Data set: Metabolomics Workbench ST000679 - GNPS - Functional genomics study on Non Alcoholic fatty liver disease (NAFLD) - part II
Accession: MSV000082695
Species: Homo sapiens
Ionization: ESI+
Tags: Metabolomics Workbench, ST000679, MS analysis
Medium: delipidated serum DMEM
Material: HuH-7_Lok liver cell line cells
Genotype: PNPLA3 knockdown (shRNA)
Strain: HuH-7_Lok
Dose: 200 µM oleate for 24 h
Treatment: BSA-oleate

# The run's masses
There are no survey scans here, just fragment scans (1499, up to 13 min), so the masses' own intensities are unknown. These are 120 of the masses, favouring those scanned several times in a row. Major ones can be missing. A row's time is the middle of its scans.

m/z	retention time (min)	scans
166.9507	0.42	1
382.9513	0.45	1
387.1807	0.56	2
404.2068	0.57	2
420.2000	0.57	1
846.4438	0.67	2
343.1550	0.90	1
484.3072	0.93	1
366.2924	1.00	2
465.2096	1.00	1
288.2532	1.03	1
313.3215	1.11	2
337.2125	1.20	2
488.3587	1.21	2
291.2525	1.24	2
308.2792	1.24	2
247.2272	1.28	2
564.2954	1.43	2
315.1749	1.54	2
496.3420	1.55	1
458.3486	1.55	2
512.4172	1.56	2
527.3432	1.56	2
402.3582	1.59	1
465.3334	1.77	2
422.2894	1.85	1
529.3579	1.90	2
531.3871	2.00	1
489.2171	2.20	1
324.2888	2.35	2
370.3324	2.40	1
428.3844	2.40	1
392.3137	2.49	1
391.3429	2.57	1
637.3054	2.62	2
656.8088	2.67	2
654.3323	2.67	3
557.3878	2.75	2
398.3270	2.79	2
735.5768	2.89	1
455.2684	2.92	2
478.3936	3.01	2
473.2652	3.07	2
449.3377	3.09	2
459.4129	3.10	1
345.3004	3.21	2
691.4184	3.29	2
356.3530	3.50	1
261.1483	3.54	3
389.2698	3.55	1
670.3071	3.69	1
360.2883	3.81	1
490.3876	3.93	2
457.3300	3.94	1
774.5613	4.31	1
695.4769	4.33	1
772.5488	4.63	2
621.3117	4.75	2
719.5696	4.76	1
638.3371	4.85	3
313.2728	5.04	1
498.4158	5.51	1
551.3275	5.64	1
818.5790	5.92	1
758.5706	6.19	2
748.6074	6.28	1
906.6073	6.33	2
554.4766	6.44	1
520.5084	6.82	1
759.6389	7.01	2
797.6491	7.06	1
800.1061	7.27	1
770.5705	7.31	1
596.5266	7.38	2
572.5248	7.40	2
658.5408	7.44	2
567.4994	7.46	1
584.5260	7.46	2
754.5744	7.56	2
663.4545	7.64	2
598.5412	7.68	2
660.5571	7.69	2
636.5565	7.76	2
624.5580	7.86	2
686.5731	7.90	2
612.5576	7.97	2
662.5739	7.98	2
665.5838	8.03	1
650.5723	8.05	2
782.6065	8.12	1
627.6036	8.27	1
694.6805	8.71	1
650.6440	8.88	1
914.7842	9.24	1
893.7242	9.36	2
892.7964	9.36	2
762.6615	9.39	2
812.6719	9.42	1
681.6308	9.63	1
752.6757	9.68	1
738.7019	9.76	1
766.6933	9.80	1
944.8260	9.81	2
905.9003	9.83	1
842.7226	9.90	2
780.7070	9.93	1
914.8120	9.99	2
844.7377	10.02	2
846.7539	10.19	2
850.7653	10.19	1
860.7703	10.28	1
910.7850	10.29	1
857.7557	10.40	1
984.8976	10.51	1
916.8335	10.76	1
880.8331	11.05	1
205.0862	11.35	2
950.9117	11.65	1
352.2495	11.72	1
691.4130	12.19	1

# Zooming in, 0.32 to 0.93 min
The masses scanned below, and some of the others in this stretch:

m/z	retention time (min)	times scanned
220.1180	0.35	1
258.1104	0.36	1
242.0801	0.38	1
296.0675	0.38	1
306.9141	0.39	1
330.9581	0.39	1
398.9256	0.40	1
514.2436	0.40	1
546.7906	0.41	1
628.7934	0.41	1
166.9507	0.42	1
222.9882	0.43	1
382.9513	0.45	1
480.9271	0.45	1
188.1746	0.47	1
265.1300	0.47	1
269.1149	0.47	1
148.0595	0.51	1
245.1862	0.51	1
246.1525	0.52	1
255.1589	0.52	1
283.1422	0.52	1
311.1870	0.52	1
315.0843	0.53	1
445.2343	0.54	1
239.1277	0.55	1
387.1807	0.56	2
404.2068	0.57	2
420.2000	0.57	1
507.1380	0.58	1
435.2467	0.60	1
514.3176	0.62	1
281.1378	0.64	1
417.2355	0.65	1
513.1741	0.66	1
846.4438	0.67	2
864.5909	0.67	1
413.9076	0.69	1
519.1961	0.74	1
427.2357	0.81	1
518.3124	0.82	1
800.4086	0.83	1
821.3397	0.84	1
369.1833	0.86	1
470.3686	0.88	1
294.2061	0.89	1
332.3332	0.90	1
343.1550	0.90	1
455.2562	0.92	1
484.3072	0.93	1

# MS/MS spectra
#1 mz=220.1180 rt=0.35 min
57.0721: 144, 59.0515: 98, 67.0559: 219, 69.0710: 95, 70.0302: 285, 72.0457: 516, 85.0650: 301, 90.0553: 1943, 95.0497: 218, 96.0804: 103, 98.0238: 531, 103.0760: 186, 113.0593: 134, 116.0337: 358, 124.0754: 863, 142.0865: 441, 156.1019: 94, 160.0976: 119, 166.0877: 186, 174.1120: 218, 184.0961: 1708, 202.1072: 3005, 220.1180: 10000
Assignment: [M+H]+, C9H17NO5, CC(C)(CO)C(O)C(=O)NCCC(=O)O, pantothenic acid [level 2].
Peak formulas, by exact mass:
220.1180 = C9H18NO5+ precursor
202.1072 = C9H16NO4+ (H2O lost)
184.0961 = C9H14NO3+ (2 H2O lost)
174.1120 = C8H16NO3+ (CH2O2 lost)
160.0976 = C7H14NO3+ (*CNC(=O)C(O)C(C)(C)CO)
156.1019 = C8H14NO2+ (CH2O2 + H2O lost)
142.0865 = C7H12NO2+ (C2H6O3 lost)
124.0754 = C7H10NO+
116.0337 = C4H6NO3+ (*C(=O)NCCC(=O)O)
113.0593 = C6H9O2+ (C3H9NO3 lost)
103.0760 = C5H11O2+ (*C(O)C(C)(C)CO)
98.0238 = C4H4NO2+
95.0497 = C6H7O+
90.0553 = C3H8NO2+ (C6H10O3 lost)
85.0650 = C5H9O+ (C4H9NO4 lost)
69.0710 = C5H9+ (C4H9NO5 lost)

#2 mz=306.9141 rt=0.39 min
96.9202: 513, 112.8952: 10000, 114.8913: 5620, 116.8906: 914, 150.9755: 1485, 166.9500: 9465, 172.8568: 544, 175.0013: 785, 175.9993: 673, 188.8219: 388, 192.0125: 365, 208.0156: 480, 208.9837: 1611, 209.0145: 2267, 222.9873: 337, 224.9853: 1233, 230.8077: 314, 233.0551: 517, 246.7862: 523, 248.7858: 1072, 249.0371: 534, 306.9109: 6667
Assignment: Reads as inorganic or metal-containing ion.

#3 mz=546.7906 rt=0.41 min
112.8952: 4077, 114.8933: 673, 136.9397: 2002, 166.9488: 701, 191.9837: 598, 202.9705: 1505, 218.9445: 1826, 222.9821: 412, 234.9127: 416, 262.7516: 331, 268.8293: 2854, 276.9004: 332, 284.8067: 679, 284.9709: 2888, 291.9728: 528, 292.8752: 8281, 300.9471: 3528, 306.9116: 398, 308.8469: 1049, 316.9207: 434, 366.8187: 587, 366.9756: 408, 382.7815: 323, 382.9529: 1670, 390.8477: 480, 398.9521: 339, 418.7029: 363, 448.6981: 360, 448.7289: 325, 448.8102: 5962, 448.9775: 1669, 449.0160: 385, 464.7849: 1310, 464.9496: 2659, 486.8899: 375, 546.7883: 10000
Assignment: Reads as inorganic or metal-containing ion.

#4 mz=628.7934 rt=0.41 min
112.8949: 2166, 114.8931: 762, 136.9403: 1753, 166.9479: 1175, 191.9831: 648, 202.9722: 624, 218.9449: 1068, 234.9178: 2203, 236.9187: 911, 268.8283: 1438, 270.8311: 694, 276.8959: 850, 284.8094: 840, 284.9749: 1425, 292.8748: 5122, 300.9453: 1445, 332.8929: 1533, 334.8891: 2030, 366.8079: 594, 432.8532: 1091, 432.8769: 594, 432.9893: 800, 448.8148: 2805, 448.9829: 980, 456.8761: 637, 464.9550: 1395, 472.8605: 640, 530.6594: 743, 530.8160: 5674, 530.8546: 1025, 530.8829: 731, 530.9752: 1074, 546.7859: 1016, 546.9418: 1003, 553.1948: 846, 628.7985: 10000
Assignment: Reads as inorganic or metal-containing ion.

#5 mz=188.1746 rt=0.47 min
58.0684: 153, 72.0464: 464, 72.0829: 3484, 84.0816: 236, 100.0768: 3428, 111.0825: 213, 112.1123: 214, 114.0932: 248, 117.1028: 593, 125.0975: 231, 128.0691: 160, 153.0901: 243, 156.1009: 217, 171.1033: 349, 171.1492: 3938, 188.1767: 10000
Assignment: Tentatively N8-Acetylspermidine, CC(=O)NCCCCNCCCN or a related isomer (C9H21N3O, [M+H]+). This scan alone may not settle the call.
Peak formulas, by exact mass:
188.1767 = C9H22N3O+ precursor
171.1492 = C9H19N2O+ (NH3 lost)
117.1028 = C5H13N2O+ (C4H9N lost)
112.1123 = C7H14N+ (C2H8N2O lost)
100.0768 = C5H10NO+ (C4H12N2 lost)
84.0816 = C5H10N+ (C4H12N2O lost)

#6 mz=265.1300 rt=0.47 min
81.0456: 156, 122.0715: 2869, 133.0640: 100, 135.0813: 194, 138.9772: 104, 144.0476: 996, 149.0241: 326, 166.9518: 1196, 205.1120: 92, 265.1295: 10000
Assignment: Fragments with one fitting formula: 135.0813 C9H11O+, 81.0456 C4H5N2+.

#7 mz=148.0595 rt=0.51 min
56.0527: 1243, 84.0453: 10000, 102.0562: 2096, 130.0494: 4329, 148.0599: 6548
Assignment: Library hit: glutamic acid; C5H9NO4; [M+H]+; NC(CCC(=O)O)C(=O)O.
Peak formulas, by exact mass:
148.0599 = C5H10NO4+ precursor
130.0494 = C5H8NO3+ (H2O lost)
102.0562 = C4H8NO2+ (CH2O2 lost)
84.0453 = C4H6NO+ (CH2O2 + H2O lost)

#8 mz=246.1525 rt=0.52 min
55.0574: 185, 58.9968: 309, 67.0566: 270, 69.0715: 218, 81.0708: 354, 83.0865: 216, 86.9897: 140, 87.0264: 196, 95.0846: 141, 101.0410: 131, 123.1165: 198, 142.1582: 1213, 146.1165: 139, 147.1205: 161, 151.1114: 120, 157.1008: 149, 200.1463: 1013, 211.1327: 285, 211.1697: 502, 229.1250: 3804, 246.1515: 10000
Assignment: Tentatively 2-octyl-1,3-thiazolidine-4-carboxylic acid, CCCCCCCCC1NC(C(=O)O)CS1 (C12H23NO2S, [M+H]+).
Candidates for C12H23NO2S [M+H]+, with the chance of each:
2-octyl-1,3-thiazolidine-4-carboxylic acid, CCCCCCCCC1NC(C(=O)O)CS1 67%
something else 33%
Peak formulas, by exact mass:
246.1515 = C12H24NO2S+ precursor
229.1250 = C12H21O2S+ (NH3 lost)
200.1463 = C11H22NS+ (CH2O2 lost)
147.1205 = C8H19S+ (C4H5NO2 lost)
142.1582 = C9H20N+ (C3H4O2S lost)
123.1165 = C9H15+ (C3H9NO2S lost)
87.0264 = C4H7S+ (C8H17NO2 lost)
83.0865 = C6H11+ (C6H13NO2S lost)
81.0708 = C6H9+ (C6H15NO2S lost)

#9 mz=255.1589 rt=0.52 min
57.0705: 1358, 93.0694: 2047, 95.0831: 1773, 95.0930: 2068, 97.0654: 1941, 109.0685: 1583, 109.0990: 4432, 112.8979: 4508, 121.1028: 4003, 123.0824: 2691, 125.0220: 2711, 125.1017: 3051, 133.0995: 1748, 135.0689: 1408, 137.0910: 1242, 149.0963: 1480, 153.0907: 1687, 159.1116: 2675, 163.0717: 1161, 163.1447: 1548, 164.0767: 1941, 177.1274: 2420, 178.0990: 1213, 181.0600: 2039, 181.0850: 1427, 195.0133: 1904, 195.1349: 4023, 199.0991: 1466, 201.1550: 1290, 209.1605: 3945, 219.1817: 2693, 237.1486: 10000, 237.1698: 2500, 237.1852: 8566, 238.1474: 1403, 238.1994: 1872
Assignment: Neutral losses: H2O to 237.1486, HCl to 219.1817. Fragments with one fitting formula: 97.0654 C6H9O+, 93.0694 C7H9+, 57.0705 C4H9+.

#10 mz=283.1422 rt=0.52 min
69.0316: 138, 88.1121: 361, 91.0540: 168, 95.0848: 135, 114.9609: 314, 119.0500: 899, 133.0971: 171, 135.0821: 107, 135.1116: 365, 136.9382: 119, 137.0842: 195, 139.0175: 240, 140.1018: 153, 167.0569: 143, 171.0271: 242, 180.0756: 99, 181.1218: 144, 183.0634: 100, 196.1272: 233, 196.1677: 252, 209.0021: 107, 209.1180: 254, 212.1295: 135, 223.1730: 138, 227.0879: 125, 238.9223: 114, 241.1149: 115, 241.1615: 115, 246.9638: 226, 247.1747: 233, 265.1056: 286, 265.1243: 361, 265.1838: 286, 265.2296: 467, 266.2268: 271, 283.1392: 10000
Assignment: Neutral losses: C6H10O4 to 137.0842. Fragments with one fitting formula: 133.0971 C5H13N2O2+, 91.0540 C7H7+, 88.1121 C5H14N+. Possible markers: 91.0540 (benzyl or tropylium).

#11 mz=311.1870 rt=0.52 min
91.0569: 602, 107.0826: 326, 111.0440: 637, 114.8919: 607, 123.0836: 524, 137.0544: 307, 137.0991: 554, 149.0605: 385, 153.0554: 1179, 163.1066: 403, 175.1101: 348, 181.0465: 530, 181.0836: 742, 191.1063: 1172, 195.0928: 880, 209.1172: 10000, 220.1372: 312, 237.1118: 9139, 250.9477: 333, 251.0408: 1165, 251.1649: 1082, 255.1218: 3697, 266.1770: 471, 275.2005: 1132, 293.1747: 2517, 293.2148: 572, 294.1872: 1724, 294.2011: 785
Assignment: Best ion formula, uncertain: C17H27O5+.
Peak formulas, by exact mass:
293.1747 = C17H25O4+ (H2O lost)
255.1218 = C13H19O5+ (C4H8 lost)
251.1649 = C15H23O3+ (C2H4O2 lost)
237.1118 = C13H17O4+ (C4H10O lost)
209.1172 = C12H17O3+ (C5H10O2 lost)
191.1063 = C12H15O2+ (C5H12O3 lost)
153.0554 = C8H9O3+ (C9H18O2 lost)
111.0440 = C6H7O2+

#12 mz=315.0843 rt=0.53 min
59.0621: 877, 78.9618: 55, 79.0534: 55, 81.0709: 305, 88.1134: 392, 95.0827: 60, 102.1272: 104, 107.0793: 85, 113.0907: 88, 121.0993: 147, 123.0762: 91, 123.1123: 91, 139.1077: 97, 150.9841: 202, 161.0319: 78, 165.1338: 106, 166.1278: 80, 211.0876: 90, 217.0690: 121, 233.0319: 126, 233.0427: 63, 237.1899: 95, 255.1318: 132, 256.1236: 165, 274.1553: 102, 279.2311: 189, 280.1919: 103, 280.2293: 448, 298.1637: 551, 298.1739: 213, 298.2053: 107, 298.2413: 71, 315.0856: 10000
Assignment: Fragments with one fitting formula: 102.1272 C6H16N+, 81.0709 C6H9+.

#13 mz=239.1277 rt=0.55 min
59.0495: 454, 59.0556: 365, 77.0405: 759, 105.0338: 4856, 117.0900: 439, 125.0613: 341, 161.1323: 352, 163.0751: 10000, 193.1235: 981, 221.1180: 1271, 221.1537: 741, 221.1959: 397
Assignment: C13H19O4+; most likely C13H18O4 as [M+H]+. No structure assigned.
Candidates for C13H18O4 [M+H]+, with the chance of each:
1-(2-hydroxypropoxy)propan-2-yl benzoate, CC(O)COCC(C)OC(=O)c1ccccc1 17%
1-(1-hydroxypropan-2-yloxy)propan-2-yl benzoate, CC(CO)OCC(C)OC(=O)c1ccccc1 5%
2-(2-hydroxypropoxy)propyl benzoate, CC(O)COC(C)COC(=O)c1ccccc1 3%
3-(3-hydroxypropoxy)propyl benzoate, O=C(OCCCOCCCO)c1ccccc1 3%
something else 72%
Peak formulas, by exact mass:
221.1180 = C13H17O3+ (H2O lost)
193.1235 = C12H17O2+ (CH2O2 lost)
163.0751 = C10H11O2+ (C3H8O2 lost)
105.0338 = C7H5O+ (C6H14O3 lost)
59.0495 = C3H7O+ (C10H12O3 lost)

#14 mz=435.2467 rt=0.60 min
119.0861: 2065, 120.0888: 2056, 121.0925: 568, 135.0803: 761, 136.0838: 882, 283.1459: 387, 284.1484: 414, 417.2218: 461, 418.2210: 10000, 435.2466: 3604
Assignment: Neutral losses: NH3 to 418.2210. Fragments with one fitting formula: 119.0861 C9H11+.

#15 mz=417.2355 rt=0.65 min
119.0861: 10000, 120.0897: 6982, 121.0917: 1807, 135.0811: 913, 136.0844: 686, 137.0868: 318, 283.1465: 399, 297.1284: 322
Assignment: Fragments with one fitting formula: 135.0811 C9H11O+, 119.0861 C9H11+.

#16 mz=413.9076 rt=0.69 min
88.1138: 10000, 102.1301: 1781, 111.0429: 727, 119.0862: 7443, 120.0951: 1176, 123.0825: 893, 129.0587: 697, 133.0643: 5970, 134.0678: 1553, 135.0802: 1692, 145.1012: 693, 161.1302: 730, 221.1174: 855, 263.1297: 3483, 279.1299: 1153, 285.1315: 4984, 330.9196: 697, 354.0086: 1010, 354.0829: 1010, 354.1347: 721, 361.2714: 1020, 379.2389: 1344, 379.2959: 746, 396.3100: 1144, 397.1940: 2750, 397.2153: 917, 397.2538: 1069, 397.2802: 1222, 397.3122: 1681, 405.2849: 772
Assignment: Fragments with one fitting formula: 145.1012 C11H13+, 119.0862 C9H11+.

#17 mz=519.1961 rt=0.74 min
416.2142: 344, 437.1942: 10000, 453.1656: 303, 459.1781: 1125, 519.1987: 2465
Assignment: Best ion formula, uncertain: C24H28N6NaO6+. This ion alone may not settle the call.

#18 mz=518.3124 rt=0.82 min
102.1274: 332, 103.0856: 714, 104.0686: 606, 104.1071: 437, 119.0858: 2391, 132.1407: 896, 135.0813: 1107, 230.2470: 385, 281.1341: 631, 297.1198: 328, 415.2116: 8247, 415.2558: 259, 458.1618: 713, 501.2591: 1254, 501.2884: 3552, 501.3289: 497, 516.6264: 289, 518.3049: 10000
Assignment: Neutral losses: NH3 to 501.2884. Fragments with one fitting formula: 135.0813 C9H11O+, 119.0858 C9H11+, 104.1071 C5H14NO+.

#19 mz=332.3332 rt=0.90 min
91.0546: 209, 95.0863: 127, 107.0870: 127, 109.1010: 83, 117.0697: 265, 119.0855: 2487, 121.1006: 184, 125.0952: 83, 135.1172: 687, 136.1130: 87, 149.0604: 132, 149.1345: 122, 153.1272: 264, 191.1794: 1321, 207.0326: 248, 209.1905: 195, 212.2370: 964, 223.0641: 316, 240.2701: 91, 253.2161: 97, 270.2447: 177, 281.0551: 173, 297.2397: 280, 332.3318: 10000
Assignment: Composition C23H42N+; not identified further.
Peak formulas, by exact mass:
332.3318 = C23H42N+ precursor
212.2370 = C14H30N+ (C9H12 lost)
191.1794 = C14H23+ (C9H19N lost)
135.1172 = C10H15+ (C13H27N lost)
121.1006 = C9H13+
119.0855 = C9H11+
117.0697 = C9H9+
95.0863 = C7H11+
91.0546 = C7H7+

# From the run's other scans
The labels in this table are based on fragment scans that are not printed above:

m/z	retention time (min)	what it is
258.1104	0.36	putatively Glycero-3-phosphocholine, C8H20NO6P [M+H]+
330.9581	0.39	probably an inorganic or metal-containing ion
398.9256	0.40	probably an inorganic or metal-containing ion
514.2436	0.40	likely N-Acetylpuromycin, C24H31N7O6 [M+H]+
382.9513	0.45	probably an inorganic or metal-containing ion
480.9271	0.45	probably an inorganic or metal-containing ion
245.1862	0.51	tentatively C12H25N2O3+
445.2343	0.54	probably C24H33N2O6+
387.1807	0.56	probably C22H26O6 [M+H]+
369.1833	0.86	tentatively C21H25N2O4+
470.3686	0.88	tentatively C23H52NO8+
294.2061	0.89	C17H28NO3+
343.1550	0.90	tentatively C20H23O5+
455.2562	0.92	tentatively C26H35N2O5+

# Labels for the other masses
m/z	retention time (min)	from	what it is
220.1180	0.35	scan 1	putatively pantothenic acid, C9H17NO5 [M+H]+
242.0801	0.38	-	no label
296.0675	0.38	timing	probably [M+K]+ of the molecule that gives 258.1104 (putatively Glycero-3-phosphocholine)
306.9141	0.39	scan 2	probably an inorganic or metal-containing ion
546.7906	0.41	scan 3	probably an inorganic or metal-containing ion
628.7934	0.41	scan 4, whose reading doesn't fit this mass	no label
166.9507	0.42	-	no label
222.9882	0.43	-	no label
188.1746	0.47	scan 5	tentatively N8-Acetylspermidine or an isomer, C9H21N3O [M+H]+
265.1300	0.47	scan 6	no label
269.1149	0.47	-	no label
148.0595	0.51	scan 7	putatively glutamic acid, C5H9NO4 [M+H]+
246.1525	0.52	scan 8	tentatively 2-octyl-1,3-thiazolidine-4-carboxylic acid, C12H23NO2S [M+H]+
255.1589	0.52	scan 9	no label
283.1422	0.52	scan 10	no label
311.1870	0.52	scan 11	tentatively C17H27O5+
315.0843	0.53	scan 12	no label
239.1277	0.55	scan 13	probably C13H18O4 [M+H]+
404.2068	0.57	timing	probably [M+NH4]+ of the molecule that gives 387.1807 (C22H26O6)
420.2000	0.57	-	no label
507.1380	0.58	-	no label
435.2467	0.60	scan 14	no label
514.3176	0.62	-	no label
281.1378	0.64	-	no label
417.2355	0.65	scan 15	no label
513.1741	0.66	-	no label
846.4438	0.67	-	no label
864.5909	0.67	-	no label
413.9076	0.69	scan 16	no label
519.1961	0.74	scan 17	tentatively C24H28N6NaO6+
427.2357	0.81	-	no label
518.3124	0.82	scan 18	no label
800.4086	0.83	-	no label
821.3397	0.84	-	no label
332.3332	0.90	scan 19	C23H42N+
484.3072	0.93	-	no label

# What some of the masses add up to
- At 0.36 min, 2 masses probably come from one molecule, putatively Glycero-3-phosphocholine (C8H20NO6P): 258.1104 [M+H]+ and 296.0675 [M+K]+.
- At 0.56 min, 2 masses probably come from one molecule, C22H26O6: 387.1807 [M+H]+ and 404.2068 [M+NH4]+.